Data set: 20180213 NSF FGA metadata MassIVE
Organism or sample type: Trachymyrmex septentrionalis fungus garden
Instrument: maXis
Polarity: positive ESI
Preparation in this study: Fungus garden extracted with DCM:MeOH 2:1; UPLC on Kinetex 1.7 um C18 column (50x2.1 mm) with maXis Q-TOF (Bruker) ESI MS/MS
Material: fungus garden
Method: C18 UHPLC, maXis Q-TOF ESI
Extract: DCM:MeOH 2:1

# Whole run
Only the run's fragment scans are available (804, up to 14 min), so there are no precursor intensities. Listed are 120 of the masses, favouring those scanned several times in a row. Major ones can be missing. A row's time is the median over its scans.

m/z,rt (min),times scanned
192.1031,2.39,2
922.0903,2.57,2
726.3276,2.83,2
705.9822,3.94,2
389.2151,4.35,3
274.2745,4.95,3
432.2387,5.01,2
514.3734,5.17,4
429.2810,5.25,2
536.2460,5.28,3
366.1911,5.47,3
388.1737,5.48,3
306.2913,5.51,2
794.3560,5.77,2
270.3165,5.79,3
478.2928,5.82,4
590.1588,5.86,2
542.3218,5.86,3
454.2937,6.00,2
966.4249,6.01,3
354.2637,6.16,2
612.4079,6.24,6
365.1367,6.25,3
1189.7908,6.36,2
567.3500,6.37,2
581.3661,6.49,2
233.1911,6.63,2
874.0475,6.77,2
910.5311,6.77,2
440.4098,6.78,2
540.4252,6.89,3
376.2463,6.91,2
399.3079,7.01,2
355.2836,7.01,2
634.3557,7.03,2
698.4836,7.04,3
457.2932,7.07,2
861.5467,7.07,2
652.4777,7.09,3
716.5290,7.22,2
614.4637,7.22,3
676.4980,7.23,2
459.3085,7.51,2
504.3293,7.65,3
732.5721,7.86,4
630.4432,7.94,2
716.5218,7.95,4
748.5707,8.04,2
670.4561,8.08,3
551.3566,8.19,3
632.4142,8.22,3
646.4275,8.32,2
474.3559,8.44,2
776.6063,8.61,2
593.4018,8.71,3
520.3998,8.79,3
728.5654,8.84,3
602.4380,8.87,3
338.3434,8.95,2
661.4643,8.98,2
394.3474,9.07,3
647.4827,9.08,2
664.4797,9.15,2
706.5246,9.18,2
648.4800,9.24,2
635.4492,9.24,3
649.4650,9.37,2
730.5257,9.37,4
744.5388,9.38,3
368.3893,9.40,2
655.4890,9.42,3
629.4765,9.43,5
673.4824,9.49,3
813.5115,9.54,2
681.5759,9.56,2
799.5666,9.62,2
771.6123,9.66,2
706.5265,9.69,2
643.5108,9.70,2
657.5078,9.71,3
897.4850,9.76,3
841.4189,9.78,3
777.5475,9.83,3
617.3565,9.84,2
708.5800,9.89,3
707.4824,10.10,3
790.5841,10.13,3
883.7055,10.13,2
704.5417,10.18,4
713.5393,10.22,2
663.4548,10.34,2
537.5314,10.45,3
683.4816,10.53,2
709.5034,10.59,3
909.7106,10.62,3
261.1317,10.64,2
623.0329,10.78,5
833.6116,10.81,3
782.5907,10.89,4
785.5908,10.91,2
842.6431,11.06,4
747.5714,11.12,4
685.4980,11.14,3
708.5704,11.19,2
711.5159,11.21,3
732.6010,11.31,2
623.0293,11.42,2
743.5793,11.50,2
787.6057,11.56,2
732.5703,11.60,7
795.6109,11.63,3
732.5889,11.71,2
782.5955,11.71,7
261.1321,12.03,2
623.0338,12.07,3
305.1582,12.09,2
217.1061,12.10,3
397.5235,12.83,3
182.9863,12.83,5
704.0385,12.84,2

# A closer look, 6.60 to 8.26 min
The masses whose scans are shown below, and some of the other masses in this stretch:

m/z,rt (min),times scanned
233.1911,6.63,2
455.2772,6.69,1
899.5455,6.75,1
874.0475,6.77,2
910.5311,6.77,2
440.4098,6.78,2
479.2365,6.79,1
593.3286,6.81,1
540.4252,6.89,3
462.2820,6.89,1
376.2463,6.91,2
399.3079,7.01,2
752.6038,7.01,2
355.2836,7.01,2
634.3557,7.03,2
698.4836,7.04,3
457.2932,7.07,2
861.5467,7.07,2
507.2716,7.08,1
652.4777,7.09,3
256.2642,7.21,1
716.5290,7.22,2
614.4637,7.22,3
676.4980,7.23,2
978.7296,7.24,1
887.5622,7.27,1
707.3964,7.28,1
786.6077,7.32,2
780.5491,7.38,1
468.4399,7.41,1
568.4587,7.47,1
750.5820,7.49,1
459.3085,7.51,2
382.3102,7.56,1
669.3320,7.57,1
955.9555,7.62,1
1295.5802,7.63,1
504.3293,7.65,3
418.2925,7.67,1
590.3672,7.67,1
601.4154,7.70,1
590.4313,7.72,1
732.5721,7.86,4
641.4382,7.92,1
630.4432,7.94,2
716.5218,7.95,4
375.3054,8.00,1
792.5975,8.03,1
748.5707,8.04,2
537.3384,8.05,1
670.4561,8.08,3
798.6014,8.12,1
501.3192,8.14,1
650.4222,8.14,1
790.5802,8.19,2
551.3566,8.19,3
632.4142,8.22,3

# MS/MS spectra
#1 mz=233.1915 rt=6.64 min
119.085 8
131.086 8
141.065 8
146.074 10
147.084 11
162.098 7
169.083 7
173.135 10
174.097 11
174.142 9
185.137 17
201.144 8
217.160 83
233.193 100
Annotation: Formula candidates: C16H25O+ 0.16. By mass alone: 131.086 C10H11+.

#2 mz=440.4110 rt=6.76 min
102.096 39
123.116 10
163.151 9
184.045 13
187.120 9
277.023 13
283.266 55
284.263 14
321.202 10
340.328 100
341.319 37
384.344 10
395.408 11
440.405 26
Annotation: The ion is C27H54NO3+. This scan alone may not settle the call. Much of the strong signal is not assigned to this ion.

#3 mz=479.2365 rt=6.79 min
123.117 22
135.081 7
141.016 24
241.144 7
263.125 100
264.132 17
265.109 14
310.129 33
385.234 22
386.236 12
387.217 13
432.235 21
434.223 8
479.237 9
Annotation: Best ion formula, uncertain: C22H36N2NaO8+. Estimated probability 0.77.
Peaks:
- 479.237: precursor
- 385.234: C19H33N2O6+ (loss of C3H3NaO2)
- 310.129: C15H20NO6+
- 241.144: C13H21O4+
- 141.016: C4H6NaO4+
- 135.081: C9H11O+
- 123.117: C9H15+

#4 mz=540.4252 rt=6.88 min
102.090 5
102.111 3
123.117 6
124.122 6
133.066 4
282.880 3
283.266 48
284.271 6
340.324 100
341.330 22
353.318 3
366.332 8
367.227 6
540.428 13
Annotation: Best ion formula, uncertain: C31H58NO6+. This scan alone may not settle the call.

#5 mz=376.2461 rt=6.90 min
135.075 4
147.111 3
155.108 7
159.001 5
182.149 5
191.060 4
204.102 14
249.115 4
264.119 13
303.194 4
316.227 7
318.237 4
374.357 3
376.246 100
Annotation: Best ion formula, uncertain: C22H34NO4+. This scan alone may not settle the call.

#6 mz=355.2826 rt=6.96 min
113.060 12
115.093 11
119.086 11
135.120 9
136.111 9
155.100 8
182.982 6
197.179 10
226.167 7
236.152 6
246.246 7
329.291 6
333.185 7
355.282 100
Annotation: The ion is C21H39O4+. This scan alone may not settle the call.

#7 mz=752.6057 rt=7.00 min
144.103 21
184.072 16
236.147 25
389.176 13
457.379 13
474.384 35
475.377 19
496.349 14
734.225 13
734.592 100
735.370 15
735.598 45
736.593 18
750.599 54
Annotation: Best ion formula, uncertain: C44H82NO8+. This spectrum alone may not be enough to confirm it. Estimated probability 0.69.
Peaks:
- 734.592: C44H80NO7+ (loss of H2O)
- 475.377: C30H51O4+
- 236.147: C10H22NO5+

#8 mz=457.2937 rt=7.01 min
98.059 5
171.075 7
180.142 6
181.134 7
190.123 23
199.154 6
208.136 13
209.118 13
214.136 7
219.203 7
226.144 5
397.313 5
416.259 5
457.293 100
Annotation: Best ion formula, uncertain: C28H41O5+. This scan alone may not settle the call.

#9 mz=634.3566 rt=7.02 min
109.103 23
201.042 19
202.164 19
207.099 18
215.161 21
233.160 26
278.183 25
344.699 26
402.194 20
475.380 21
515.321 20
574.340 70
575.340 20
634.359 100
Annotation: No confident match or formula.

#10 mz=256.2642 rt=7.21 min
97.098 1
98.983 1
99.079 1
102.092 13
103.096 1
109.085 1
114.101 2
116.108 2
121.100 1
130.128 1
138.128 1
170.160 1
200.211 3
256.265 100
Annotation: Best ion formula, uncertain: C16H34NO+. Estimated probability 0.55.
Peaks:
- 256.265: precursor
- 138.128: C9H16N+
- 121.100: C9H13+
- 116.108: C6H14NO+
- 102.092: C5H12NO+

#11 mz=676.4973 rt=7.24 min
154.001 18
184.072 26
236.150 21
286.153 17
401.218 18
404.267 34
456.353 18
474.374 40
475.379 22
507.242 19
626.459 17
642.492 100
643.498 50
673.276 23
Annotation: Unassigned.

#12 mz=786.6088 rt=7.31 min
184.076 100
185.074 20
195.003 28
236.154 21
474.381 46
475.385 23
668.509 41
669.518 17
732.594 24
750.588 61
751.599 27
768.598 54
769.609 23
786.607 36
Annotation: Mass differences fit H2O to 768.598, 2 H2O to 750.588.

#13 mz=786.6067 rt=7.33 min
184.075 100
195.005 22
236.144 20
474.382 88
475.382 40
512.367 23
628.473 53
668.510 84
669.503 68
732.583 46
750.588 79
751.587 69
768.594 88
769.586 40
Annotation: Mass differences fit H2O to 768.594, 2 H2O to 750.588.

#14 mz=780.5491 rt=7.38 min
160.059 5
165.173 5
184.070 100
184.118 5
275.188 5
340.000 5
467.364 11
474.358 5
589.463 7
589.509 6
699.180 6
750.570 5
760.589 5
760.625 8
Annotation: Best ion formula, uncertain: C44H79NO8P+.

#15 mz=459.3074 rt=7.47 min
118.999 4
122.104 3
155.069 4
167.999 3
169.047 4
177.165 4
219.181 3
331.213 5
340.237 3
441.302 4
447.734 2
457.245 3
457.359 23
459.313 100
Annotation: Best ion formula, uncertain: C28H43O5+. This scan alone may not settle the call.

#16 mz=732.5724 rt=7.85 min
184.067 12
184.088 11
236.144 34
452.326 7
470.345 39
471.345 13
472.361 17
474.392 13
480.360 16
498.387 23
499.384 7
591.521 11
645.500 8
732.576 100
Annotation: Best ion formula, uncertain: C44H78NO7+. This scan alone may not settle the call. Estimated probability 0.64.
Peaks:
- 732.576: precursor
- 591.521: C34H71O7+
- 474.392: C30H52NO3+
- 472.361: C26H50NO6+
- 471.345: C30H47O4+
- 470.345: C26H48NO6+
- 236.144: C17H18N+

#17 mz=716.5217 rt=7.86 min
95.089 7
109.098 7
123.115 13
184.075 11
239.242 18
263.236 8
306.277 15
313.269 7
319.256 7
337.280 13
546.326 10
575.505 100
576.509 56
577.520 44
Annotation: The ion is C39H75NO8P+. Estimated probability 0.99.
Peaks:
- 577.520: C37H69O4+
- 576.509: C33H71NO4P+
- 575.505: C37H67O4+
- 306.277: C20H36NO+
- 263.236: C18H31O+
- 184.075: C12H10NO+
- 123.115: C9H15+

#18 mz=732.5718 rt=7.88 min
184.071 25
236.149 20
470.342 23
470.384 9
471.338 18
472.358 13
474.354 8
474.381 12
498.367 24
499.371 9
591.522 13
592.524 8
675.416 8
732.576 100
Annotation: Level 3: DGTS 34:4 | C44H77NO7 | [M+H]+.
Peaks:
- 732.576: precursor
- 592.524: C37H70NO4+
- 474.381: C26H52NO6+
- 472.358: C26H50NO6+
- 470.384: C27H52NO5+
- 236.149: C10H22NO5+

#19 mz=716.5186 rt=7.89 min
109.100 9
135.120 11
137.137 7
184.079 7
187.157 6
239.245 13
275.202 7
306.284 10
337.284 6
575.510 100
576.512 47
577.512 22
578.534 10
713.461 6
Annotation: The ion is C39H75NO8P+.

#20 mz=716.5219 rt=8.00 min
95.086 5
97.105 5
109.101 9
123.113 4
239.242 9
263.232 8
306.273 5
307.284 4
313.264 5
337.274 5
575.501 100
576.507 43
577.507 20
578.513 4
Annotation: Lipid: PE 34:2 (C39H74NO8P, [M+H]+). Only the total of carbons and double bonds is known.
Peaks:
- 576.507: C33H71NO4P+
- 575.501: C37H67O4+
- 337.274: C21H37O3+
- 109.101: C8H13+
- 95.086: C7H11+

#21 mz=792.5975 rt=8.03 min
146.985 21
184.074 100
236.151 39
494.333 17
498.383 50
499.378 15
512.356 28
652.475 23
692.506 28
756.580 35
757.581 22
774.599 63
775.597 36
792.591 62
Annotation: Mass differences fit 2 H2O to 756.580.

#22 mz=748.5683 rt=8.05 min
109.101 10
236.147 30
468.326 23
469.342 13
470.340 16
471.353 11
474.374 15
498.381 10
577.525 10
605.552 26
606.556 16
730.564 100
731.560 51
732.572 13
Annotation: By mass alone: 109.101 C8H13+.

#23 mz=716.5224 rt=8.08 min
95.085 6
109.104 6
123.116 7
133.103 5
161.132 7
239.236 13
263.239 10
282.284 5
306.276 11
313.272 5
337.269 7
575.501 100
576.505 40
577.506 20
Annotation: [M+H]+ of PE 34:2, C39H74NO8P (rule-based lipid annotation). Sum composition; the individual chains are not resolved.
Peaks:
- 575.501: C37H67O4+
- 313.272: C19H37O3+
- 306.276: C20H36NO+
- 239.236: C16H31O+
- 161.132: C12H17+
- 123.116: C9H15+
- 95.085: C7H11+

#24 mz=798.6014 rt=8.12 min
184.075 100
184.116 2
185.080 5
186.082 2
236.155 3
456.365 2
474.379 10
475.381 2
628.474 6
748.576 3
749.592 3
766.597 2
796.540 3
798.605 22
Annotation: The ion is C45H85NO8P+. Estimated probability 0.99. Class: Glycerophospholipids.
Peaks:
- 798.605: precursor
- 184.075: C12H10NO+

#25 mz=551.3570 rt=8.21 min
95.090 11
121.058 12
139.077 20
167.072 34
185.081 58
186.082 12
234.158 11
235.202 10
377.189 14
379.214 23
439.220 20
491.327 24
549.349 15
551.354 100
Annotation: Best ion formula, uncertain: C29H52NaO8+. This scan alone may not settle the call. Much of the strong signal is not assigned to this ion.

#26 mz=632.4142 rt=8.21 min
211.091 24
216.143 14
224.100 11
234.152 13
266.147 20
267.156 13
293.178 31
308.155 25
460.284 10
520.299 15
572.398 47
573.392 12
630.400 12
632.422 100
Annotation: Not annotated.

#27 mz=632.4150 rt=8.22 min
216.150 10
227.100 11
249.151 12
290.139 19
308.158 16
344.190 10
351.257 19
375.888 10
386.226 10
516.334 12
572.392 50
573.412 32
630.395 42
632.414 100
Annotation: Mass differences fit C2H4O2 to 572.392.

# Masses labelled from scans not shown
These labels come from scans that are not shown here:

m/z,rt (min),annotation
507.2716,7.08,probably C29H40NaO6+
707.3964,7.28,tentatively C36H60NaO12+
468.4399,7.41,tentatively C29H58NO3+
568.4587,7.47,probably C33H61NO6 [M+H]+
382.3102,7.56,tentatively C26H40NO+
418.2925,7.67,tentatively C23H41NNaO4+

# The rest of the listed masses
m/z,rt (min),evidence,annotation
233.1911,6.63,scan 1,no label
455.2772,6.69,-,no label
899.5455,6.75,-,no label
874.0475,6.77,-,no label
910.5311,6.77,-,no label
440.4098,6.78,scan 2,probably C27H54NO3+ (the spectrum may be mixed)
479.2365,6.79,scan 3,tentatively C22H36N2NaO8+
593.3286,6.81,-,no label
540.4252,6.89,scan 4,tentatively C31H58NO6+
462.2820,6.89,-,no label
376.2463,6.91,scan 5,tentatively C22H34NO4+
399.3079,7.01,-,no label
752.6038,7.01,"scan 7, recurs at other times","tentatively C44H82NO8+ (perhaps background, or a peak's tail)"
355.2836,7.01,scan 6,probably C21H39O4+
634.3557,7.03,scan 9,no label
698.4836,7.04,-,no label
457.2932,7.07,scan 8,tentatively C28H41O5+
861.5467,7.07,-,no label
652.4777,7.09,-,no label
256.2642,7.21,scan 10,tentatively C16H34NO+
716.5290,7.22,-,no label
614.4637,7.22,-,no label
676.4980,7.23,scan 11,no label
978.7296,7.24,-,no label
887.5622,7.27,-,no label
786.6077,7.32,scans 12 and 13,no label
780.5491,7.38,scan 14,tentatively C44H79NO8P+
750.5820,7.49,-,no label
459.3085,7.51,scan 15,tentatively C28H43O5+
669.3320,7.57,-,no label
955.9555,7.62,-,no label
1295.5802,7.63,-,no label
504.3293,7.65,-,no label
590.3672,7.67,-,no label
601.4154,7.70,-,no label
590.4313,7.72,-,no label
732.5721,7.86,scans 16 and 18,"DGTS 34:4, C44H77NO7 [M+H]+"
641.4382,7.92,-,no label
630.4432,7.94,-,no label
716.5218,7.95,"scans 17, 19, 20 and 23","PE 34:2, C39H74NO8P [M+H]+"
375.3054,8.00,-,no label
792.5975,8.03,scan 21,no label
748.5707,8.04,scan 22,no label
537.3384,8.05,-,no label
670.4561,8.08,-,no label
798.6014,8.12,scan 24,C45H85NO8P+
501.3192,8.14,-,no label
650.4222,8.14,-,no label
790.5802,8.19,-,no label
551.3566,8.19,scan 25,tentatively C29H52NaO8+ (the spectrum may be mixed)
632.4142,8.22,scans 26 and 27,no label